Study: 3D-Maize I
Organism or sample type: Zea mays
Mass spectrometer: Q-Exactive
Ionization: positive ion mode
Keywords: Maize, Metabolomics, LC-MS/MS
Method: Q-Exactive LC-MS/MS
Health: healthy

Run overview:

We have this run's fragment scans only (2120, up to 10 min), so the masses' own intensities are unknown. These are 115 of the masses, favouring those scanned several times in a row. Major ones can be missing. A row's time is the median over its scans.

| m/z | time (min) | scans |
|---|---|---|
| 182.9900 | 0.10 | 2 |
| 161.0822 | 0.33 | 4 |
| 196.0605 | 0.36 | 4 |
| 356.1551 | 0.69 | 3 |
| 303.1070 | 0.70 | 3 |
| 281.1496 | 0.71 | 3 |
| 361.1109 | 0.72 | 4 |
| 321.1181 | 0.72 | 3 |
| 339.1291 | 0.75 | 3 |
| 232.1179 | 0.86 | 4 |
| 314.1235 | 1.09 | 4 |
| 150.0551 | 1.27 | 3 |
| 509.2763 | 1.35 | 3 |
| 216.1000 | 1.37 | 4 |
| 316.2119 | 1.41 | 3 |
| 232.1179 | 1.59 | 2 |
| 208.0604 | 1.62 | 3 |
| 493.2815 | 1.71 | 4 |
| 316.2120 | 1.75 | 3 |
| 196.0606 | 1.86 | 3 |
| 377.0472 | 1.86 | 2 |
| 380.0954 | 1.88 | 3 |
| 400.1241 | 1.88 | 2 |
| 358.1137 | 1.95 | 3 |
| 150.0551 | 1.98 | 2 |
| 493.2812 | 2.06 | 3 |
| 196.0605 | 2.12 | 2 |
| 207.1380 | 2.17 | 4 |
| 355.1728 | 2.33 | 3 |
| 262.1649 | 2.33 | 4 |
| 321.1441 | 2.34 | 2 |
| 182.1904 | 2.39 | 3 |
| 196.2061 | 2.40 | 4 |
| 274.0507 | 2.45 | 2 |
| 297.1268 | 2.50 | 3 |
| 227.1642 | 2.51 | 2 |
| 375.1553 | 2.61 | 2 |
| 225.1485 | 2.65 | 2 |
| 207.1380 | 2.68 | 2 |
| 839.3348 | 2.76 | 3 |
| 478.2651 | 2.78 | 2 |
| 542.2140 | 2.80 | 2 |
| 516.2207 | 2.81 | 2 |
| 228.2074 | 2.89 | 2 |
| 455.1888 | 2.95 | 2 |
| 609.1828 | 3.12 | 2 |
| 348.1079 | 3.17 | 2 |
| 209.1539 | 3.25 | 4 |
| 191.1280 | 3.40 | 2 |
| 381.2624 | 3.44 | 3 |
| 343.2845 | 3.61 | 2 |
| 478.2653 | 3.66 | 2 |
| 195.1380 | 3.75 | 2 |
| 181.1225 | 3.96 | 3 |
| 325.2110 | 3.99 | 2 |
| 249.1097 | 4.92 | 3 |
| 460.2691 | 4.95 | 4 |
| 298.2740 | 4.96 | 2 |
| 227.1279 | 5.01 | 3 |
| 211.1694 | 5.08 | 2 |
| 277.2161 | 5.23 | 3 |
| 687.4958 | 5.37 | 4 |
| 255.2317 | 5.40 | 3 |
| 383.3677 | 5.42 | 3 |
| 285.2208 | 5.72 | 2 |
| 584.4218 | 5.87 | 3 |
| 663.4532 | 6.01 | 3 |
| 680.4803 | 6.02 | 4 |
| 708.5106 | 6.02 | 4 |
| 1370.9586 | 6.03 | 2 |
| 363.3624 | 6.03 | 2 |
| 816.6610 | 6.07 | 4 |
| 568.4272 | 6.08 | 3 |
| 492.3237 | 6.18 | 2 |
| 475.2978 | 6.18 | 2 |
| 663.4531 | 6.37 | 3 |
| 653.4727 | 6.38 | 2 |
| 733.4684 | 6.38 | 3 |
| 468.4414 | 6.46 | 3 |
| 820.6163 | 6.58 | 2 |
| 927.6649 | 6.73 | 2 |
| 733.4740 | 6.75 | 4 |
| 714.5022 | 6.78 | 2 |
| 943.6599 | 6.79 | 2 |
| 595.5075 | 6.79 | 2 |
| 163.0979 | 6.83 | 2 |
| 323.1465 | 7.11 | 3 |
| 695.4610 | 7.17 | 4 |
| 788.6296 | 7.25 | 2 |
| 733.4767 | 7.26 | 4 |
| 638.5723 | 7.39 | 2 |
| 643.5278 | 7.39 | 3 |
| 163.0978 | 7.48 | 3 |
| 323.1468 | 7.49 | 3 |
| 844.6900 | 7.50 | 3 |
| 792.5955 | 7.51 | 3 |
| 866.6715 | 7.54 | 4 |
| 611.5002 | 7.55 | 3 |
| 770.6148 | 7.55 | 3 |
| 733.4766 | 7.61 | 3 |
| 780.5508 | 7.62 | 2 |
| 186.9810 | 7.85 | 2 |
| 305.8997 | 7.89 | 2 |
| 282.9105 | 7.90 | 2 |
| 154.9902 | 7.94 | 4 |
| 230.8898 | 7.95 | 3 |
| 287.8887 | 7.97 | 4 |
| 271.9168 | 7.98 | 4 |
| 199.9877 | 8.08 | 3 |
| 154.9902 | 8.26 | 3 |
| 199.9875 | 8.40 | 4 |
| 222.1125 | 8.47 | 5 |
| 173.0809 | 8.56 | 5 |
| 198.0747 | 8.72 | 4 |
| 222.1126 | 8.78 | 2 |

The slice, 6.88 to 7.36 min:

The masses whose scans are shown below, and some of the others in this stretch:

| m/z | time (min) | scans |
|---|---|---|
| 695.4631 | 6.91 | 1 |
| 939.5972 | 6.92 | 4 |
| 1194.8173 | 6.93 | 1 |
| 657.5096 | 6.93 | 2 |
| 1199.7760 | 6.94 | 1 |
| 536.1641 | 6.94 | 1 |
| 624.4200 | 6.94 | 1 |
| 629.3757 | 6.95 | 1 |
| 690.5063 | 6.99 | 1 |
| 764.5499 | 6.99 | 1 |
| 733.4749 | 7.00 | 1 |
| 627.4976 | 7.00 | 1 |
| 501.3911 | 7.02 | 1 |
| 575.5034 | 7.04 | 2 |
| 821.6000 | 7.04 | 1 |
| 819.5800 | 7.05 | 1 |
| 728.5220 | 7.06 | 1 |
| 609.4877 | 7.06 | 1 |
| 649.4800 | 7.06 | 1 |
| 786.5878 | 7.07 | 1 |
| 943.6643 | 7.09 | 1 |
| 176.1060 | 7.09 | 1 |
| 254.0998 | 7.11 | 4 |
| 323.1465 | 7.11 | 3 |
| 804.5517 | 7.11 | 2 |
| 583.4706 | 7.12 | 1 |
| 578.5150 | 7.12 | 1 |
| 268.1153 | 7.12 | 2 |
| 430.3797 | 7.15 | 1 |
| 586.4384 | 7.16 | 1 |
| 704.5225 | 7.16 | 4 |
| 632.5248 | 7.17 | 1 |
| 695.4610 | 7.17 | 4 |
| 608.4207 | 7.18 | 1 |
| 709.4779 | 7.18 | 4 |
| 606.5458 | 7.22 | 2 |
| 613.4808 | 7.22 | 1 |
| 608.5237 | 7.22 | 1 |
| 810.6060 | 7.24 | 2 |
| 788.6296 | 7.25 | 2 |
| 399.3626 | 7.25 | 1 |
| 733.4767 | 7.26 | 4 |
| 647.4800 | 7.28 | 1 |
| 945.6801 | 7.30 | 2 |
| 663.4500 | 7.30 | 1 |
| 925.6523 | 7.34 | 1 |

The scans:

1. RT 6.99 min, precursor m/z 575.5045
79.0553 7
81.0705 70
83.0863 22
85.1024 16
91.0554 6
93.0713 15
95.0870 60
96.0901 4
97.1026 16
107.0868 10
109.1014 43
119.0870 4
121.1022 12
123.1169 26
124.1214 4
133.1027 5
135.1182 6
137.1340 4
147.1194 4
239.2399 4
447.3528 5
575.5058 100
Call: Small ions: 123.1169 C9H15+, 121.1022 C9H13+, 109.1014 C8H13+, 83.0863 C6H11+, 81.0705 C6H9+, 79.0553 C6H7+. Formula: undetermined. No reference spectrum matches.

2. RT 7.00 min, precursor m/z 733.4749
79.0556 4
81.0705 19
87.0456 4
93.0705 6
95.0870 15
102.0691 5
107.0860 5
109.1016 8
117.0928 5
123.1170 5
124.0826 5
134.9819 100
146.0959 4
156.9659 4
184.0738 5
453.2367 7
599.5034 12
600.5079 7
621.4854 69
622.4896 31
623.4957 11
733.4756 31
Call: Tentatively CCCCCC=CCC=CCCCCCCCC(=O)OCC(COP(=O)(O)OC)OC(=O)CCCCCCCC=CCC=CCCCCC or a related isomer (C40H71O8P, [M+Na]+). A better scan would help confirm this. Estimated probability 0.58.
Peak assignments:
m/z 81.0705 C6H9+
m/z 93.0705 C7H9+
m/z 107.0860 C8H11+
m/z 109.1016 C8H13+
m/z 123.1170 C9H15+
m/z 134.9819 CH5NaO4P+
m/z 733.4756 C40H71NaO8P+ precursor

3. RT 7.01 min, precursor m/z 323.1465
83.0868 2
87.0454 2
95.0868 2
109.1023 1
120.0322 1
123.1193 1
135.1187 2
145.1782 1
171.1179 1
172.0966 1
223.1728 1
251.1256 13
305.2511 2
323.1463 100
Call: Best ion formula, uncertain: C15H24NaO6+. Estimated probability 0.69.
Peak assignments:
m/z 95.0868 C7H11+
m/z 109.1023 C8H13+
m/z 171.1179 C13H15+
m/z 251.1256 C12H20NaO4+
m/z 323.1463 C15H24NaO6+ precursor
Chance of each structure for C15H24O6 [M+Na]+:
0.24 2-[2-(2-prop-2-enoyloxypropoxy)propoxy]propyl prop-2-enoate, C=CC(=O)OCC(C)OCC(C)OCC(C)OC(=O)C=C
0.76 something else

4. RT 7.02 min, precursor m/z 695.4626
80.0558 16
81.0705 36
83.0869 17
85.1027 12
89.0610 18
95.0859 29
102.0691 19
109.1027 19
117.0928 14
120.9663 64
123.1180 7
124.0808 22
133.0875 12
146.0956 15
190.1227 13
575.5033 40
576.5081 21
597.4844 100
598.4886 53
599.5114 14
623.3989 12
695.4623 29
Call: Best ion formula, uncertain: C37H69NaO8P+. A better scan would help confirm this.

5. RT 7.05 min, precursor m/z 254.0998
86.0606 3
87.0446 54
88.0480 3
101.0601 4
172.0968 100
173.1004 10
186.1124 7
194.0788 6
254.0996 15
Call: Tentatively 2-[acetyl(2-acetyloxyethyl)amino]ethyl acetate, CC(=O)OCCN(CCOC(C)=O)C(C)=O (C10H17NO5, [M+Na]+). Estimated probability 0.65.
Peak assignments:
m/z 87.0446 C4H7O2+
m/z 101.0601 C5H9O2+
m/z 172.0968 C8H14NO3+
m/z 186.1124 C9H16NO3+
m/z 194.0788 C8H13NNaO3+
m/z 254.0996 C10H17NNaO5+ precursor
Chance of each structure for C10H17NO5 [M+Na]+:
0.65 2-[acetyl(2-acetyloxyethyl)amino]ethyl acetate, CC(=O)OCCN(CCOC(C)=O)C(C)=O
0.35 something else

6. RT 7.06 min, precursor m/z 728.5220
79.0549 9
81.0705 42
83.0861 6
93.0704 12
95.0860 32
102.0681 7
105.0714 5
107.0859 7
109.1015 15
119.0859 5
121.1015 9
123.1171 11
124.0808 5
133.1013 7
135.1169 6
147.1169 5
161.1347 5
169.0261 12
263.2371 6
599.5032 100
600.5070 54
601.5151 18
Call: Likely CCCCCC=CCC=CCCCCCCCC(=O)OCC(COP(=O)(O)OC)OC(=O)CCCCCCCC=CCC=CCCCCC or a close isomer (C40H71O8P, [M+NH4]+). Estimated probability 0.72.
Peak assignments:
m/z 79.0549 C6H7+
m/z 81.0705 C6H9+
m/z 83.0861 C6H11+
m/z 93.0704 C7H9+
m/z 95.0860 C7H11+
m/z 107.0859 C8H11+
m/z 109.1015 C8H13+
m/z 119.0859 C9H11+
m/z 121.1015 C9H13+
m/z 123.1171 C9H15+
m/z 133.1013 C10H13+
m/z 135.1169 C10H15+
m/z 147.1169 C11H15+
m/z 169.0261 C4H10O5P+
m/z 263.2371 C18H31O+
m/z 599.5032 C39H67O4+

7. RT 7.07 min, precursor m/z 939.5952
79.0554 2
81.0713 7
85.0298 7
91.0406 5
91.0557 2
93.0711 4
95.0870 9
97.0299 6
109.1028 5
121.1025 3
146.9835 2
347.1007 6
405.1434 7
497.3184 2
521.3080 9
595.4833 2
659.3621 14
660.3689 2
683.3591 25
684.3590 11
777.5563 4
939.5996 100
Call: Best ion formula, uncertain: C51H88O13P+. A better scan would help confirm this.

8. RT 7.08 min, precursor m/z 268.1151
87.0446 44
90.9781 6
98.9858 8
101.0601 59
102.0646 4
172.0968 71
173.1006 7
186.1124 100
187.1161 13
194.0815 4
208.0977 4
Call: Ion C11H19NNaO5+, likely [M+Na]+ of C11H19NO5; structure open. Estimated probability 0.82. Likely class: Carboxylic acids and derivatives. Another ion of the same compound would help confirm this.
Peak assignments:
m/z 87.0446 C4H7O2+
m/z 101.0601 C5H9O2+
m/z 172.0968 C8H14NO3+
m/z 186.1124 C9H16NO3+
m/z 194.0815 C10H12NO3+
m/z 208.0977 C11H14NO3+

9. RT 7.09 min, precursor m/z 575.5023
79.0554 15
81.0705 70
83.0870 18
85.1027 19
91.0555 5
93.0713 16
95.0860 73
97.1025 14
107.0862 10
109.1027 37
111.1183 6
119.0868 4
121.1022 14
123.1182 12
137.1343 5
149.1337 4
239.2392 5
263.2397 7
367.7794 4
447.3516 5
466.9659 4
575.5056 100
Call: Small ions: 149.1337 C11H17+, 121.1022 C9H13+, 107.0862 C8H11+, 95.0860 C7H11+, 81.0705 C6H9+. Formula: undetermined. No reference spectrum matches.

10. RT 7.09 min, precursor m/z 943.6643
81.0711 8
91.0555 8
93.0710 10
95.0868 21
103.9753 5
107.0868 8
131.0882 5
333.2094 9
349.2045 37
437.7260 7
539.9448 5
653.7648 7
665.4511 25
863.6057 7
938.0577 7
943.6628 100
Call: Best ion formula, uncertain: C52H96O12P+.

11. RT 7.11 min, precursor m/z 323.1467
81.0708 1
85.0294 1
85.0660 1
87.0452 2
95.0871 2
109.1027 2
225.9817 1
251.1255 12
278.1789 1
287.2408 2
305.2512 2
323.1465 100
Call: Best ion formula, uncertain: C15H24NaO6+. Estimated probability 0.73.
Peak assignments:
m/z 81.0708 C6H9+
m/z 85.0294 C4H5O2+
m/z 85.0660 C5H9O+
m/z 87.0452 C4H7O2+
m/z 251.1255 C12H20NaO4+
m/z 323.1465 C15H24NaO6+ precursor
Chance of each structure for C15H24O6 [M+Na]+:
0.17 2-[2-(2-prop-2-enoyloxypropoxy)propoxy]propyl prop-2-enoate, C=CC(=O)OCC(C)OCC(C)OCC(C)OC(=O)C=C
0.05 3-[3-(3-prop-2-enoyloxypropoxy)propoxy]propyl prop-2-enoate, C=CC(=O)OCCCOCCCOCCCOC(=O)C=C
0.05 C=CC(=O)OCCOC(=O)CCCCCCCCC(=O)O (in silico)
0.04 8-oxo-8-(4-prop-2-enoyloxybutoxy)octanoic acid, C=CC(=O)OCCCCOC(=O)CCCCCCC(=O)O
0.04 C=CC(=O)OC(C)COCC(C)OCC(C)OC(=O)C=C
0.65 something else

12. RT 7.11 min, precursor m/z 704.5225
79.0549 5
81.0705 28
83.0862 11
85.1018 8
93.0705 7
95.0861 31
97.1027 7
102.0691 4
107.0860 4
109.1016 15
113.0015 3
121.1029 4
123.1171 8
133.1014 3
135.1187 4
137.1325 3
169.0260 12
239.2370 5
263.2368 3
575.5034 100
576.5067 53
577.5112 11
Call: Ion C38H75NO8P+, likely [M+NH4]+ of C38H71O8P; structure open. Estimated probability 0.97.
Peak assignments:
m/z 79.0549 C6H7+
m/z 81.0705 C6H9+
m/z 83.0862 C6H11+
m/z 85.1018 C6H13+
m/z 93.0705 C7H9+
m/z 95.0861 C7H11+
m/z 107.0860 C8H11+
m/z 109.1016 C8H13+
m/z 123.1171 C9H15+
m/z 169.0260 C4H10O5P+
m/z 239.2370 C16H31O+
m/z 575.5034 C37H67O4+

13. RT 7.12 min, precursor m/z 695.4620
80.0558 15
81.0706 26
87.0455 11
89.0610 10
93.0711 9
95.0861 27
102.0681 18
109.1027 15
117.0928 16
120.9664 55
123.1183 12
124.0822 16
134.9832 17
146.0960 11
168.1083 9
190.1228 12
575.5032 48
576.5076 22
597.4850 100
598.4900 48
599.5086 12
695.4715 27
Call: Ion C37H69NaO8P+, likely [M+Na]+ of C37H69O8P; structure open.

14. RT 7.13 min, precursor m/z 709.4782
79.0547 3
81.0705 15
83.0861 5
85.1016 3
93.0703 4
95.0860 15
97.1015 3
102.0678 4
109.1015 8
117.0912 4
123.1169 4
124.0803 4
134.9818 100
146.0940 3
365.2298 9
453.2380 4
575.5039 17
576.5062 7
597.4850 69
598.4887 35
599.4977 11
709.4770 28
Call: Ion C38H71NaO8P+, likely [M+Na]+ of C38H71O8P; structure open. Estimated probability 0.99.
Peak assignments:
m/z 81.0705 C6H9+
m/z 83.0861 C6H11+
m/z 93.0703 C7H9+
m/z 95.0860 C7H11+
m/z 109.1015 C8H13+
m/z 134.9818 CH5NaO4P+
m/z 365.2298 C19H34NaO5+
m/z 453.2380 C22H39NaO6P+
m/z 709.4770 C38H71NaO8P+ precursor
Chance of each structure for C38H71O8P [M+Na]+:
0.21 CCCCCC=CCC=CCCCCCCCC(=O)OC(COC(=O)CCCCCCCCCCCCCCC)COP(=O)(O)OC
0.04 CCCC=CCC=CCCCCCCCC(=O)OC(COC(=O)CCCCCCCCCCCCCCCCC)COP(=O)(O)OC
0.03 CCCCCC=CCC=CCCCCCCCCCC(=O)OC(COC(=O)CCCCCCCCCCCCC)COP(=O)(O)OC
0.03 CCCCCCC=CCC=CCCCCCCCC(=O)OC(COC(=O)CCCCCCCCCCCCCC)COP(=O)(O)OC
0.69 something else

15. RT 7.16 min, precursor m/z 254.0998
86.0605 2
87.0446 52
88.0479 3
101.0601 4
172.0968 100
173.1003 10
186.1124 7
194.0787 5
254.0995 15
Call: Tentatively 2-[acetyl(2-acetyloxyethyl)amino]ethyl acetate, CC(=O)OCCN(CCOC(C)=O)C(C)=O (C10H17NO5, [M+Na]+). Estimated probability 0.65.
Peak assignments:
m/z 87.0446 C4H7O2+
m/z 101.0601 C5H9O2+
m/z 172.0968 C8H14NO3+
m/z 186.1124 C9H16NO3+
m/z 194.0787 C8H13NNaO3+
m/z 254.0995 C10H17NNaO5+ precursor
Chance of each structure for C10H17NO5 [M+Na]+:
0.65 2-[acetyl(2-acetyloxyethyl)amino]ethyl acetate, CC(=O)OCCN(CCOC(C)=O)C(C)=O
0.35 something else

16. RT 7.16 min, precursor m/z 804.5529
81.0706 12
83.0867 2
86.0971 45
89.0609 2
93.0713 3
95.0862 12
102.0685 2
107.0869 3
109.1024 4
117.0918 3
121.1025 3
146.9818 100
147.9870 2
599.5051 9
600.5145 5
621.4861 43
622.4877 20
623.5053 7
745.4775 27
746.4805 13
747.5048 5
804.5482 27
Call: A weak lead: PC 36:4, C44H80NO8P, [M+Na]+. Estimated probability 0.59.
Peak assignments:
m/z 81.0706 C6H9+
m/z 86.0971 C5H12N+
m/z 95.0862 C7H11+
m/z 146.9818 C2H5NaO4P+
m/z 745.4775 C41H71NaO8P+
m/z 804.5482 C44H80NNaO8P+ precursor

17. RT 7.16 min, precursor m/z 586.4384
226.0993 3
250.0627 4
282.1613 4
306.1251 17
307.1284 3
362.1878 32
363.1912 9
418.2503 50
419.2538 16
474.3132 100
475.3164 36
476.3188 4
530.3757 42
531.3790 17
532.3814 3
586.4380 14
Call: Ion C36H61NO3P+, likely [M+H]+ of C36H60NO3P; structure open. Estimated probability 0.83.
Peak assignments:
m/z 250.0627 C12H13NO3P+
m/z 306.1251 C16H21NO3P+
m/z 362.1878 C20H29NO3P+
m/z 418.2503 C24H37NO3P+
m/z 474.3132 C28H45NO3P+
m/z 530.3757 C32H53NO3P+
m/z 586.4380 C36H61NO3P+ precursor
Chance of each structure for C36H60NO3P [M+H]+:
0.11 CCCCN(CCCC)P(=O)(Oc1ccc(C(C)(C)C)cc1C(C)(C)C)Oc1ccc(C(C)(C)C)cc1C(C)(C)C (in silico)
0.03 CC(C)(C)c1cc(C(C)(C)C)c(OP(N)(=O)Oc2c(C(C)(C)C)cc(C(C)(C)C)cc2C(C)(C)C)c(C(C)(C)C)c1 (in silico)
0.86 something else

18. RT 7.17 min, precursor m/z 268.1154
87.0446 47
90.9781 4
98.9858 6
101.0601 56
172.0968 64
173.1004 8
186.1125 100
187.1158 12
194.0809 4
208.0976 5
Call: Ion C11H19NNaO5+, likely [M+Na]+ of C11H19NO5; structure open. Another ion of the same compound would help confirm this. Estimated probability 0.83.
Peak assignments:
m/z 87.0446 C4H7O2+
m/z 101.0601 C5H9O2+
m/z 172.0968 C8H14NO3+
m/z 186.1125 C9H16NO3+
m/z 208.0976 C11H14NO3+

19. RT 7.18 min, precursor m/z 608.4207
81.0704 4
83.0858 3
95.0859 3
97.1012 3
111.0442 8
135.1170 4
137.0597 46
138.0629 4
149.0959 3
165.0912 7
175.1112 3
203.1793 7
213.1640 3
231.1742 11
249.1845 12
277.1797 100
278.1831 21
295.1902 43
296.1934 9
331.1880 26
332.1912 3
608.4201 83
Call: Elutes with scan 17, and the two masses fit one molecule, C36H60NO3P, as [M+H]+ there and [M+Na]+ here. The ion is then C36H60NNaO3P+.

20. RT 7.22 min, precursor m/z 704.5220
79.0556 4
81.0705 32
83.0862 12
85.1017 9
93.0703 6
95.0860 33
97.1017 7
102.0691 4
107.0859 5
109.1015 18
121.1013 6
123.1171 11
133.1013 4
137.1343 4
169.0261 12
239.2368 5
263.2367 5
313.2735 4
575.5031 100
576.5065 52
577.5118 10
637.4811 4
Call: Tentatively CCCCC=CCC=CCCCCCCCC(=O)OC(COC(=O)CCCCCCCCCCCCCCCC)COP(=O)(O)OC or a related isomer (C38H71O8P, [M+NH4]+). Estimated probability 0.52.
Peak assignments:
m/z 81.0705 C6H9+
m/z 83.0862 C6H11+
m/z 85.1017 C6H13+
m/z 93.0703 C7H9+
m/z 95.0860 C7H11+
m/z 97.1017 C7H13+
m/z 107.0859 C8H11+
m/z 109.1015 C8H13+
m/z 121.1013 C9H13+
m/z 123.1171 C9H15+
m/z 169.0261 C4H10O5P+
m/z 239.2368 C16H31O+
m/z 263.2367 C18H31O+
m/z 575.5031 C37H67O4+

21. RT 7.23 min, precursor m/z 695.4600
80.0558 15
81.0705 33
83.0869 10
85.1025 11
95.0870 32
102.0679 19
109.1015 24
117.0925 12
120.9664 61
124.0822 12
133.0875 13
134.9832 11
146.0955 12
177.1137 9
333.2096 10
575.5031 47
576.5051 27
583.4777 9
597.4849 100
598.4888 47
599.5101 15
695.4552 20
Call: Ion C37H69NaO8P+, likely [M+Na]+ of C37H69O8P; structure open.

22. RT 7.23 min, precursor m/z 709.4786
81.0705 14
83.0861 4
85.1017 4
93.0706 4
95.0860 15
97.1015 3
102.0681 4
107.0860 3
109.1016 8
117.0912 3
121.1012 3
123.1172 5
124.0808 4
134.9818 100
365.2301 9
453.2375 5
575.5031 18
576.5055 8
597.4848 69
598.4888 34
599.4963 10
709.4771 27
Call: Ion C38H71NaO8P+, likely [M+Na]+ of C38H71O8P; structure open. Estimated probability 0.99.
Peak assignments:
m/z 81.0705 C6H9+
m/z 83.0861 C6H11+
m/z 93.0706 C7H9+
m/z 95.0860 C7H11+
m/z 109.1016 C8H13+
m/z 123.1172 C9H15+
m/z 134.9818 CH5NaO4P+
m/z 365.2301 C19H34NaO5+
m/z 453.2375 C22H39NaO6P+
m/z 709.4771 C38H71NaO8P+ precursor
Chance of each structure for C38H71O8P [M+Na]+:
0.21 CCCCCC=CCC=CCCCCCCCC(=O)OC(COC(=O)CCCCCCCCCCCCCCC)COP(=O)(O)OC
0.04 CCCC=CCC=CCCCCCCCC(=O)OC(COC(=O)CCCCCCCCCCCCCCCCC)COP(=O)(O)OC
0.03 CCCCCC=CCC=CCCCCCCCCCC(=O)OC(COC(=O)CCCCCCCCCCCCC)COP(=O)(O)OC
0.03 CCCCCCC=CCC=CCCCCCCCC(=O)OC(COC(=O)CCCCCCCCCCCCCC)COP(=O)(O)OC
0.69 something else

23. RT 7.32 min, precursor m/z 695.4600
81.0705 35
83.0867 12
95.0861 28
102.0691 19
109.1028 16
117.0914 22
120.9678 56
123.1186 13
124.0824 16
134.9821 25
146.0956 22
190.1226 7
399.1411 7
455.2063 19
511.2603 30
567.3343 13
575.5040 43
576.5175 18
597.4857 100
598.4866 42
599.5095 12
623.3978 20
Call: Ion C37H69NaO8P+, likely [M+Na]+ of C37H69O8P; structure open.

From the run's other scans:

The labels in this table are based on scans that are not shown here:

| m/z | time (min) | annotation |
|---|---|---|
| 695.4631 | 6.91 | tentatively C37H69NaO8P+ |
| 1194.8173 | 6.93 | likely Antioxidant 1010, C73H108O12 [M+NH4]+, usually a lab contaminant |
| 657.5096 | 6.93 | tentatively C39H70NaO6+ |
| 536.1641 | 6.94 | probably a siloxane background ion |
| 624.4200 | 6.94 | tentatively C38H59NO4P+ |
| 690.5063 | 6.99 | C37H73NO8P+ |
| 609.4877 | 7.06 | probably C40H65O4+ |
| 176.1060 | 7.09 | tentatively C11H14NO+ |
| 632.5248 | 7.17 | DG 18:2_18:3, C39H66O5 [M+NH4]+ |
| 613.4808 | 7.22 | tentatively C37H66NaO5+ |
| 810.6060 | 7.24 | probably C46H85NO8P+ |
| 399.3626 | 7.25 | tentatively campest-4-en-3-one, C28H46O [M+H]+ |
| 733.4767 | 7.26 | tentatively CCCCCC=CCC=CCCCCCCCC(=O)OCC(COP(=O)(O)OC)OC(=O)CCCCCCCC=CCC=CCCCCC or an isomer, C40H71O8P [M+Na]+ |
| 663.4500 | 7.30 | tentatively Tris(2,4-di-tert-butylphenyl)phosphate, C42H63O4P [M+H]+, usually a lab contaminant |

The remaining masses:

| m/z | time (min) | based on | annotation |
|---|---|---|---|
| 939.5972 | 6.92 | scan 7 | tentatively C51H88O13P+ |
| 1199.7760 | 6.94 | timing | probably [M+Na]+ of the molecule that gives 1194.8173 (likely Antioxidant 1010), usually a lab contaminant |
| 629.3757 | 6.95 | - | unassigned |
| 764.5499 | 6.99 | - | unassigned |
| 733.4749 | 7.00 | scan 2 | tentatively CCCCCC=CCC=CCCCCCCCC(=O)OCC(COP(=O)(O)OC)OC(=O)CCCCCCCC=CCC=CCCCCC or an isomer, C40H71O8P [M+Na]+ |
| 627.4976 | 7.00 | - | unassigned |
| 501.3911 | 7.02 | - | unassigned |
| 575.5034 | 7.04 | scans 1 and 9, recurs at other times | unassigned (perhaps background, or a peak's tail) |
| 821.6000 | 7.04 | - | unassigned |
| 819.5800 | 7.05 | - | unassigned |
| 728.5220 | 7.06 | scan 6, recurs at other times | likely CCCCCC=CCC=CCCCCCCCC(=O)OCC(COP(=O)(O)OC)OC(=O)CCCCCCCC=CCC=CCCCCC or an isomer, C40H71O8P [M+NH4]+ (perhaps background, or a peak's tail) |
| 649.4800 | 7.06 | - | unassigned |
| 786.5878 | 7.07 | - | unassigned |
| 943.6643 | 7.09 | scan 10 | tentatively C52H96O12P+ |
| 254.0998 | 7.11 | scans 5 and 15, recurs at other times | tentatively 2-[acetyl(2-acetyloxyethyl)amino]ethyl acetate, C10H17NO5 [M+Na]+, usually a lab contaminant (perhaps background, or a peak's tail) |
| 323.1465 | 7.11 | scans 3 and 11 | tentatively C15H24NaO6+ |
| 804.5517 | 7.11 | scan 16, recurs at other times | tentatively PC 36:4, C44H80NO8P [M+Na]+ (perhaps background, or a peak's tail) |
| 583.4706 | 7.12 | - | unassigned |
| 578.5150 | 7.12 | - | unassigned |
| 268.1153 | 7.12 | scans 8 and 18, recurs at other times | probably C11H19NO5 [M+Na]+ (perhaps background, or a peak's tail) |
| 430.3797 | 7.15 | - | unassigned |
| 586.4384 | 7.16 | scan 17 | probably C36H60NO3P [M+H]+ |
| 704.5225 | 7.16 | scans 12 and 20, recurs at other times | tentatively CCCCC=CCC=CCCCCCCCC(=O)OC(COC(=O)CCCCCCCCCCCCCCCC)COP(=O)(O)OC or an isomer, C38H71O8P [M+NH4]+ (perhaps background, or a peak's tail) |
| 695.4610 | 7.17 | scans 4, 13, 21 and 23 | probably C37H69O8P [M+Na]+ |
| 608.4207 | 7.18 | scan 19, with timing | probably [M+Na]+ of the molecule that gives 586.4384 (C36H60NO3P) |
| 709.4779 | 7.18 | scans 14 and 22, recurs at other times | probably C38H71O8P [M+Na]+ (perhaps background, or a peak's tail) |
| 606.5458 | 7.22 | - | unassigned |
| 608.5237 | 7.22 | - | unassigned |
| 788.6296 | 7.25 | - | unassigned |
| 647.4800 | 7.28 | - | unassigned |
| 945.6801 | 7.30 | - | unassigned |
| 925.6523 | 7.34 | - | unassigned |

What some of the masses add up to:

- At 6.93 min, 2 masses probably come from one molecule, likely Antioxidant 1010 (C73H108O12), usually a lab contaminant: 1194.8173 [M+NH4]+ and 1199.7760 [M+Na]+.
- At 7.16 min, 2 masses probably come from one molecule, C36H60NO3P: 586.4384 [M+H]+ and 608.4207 [M+Na]+.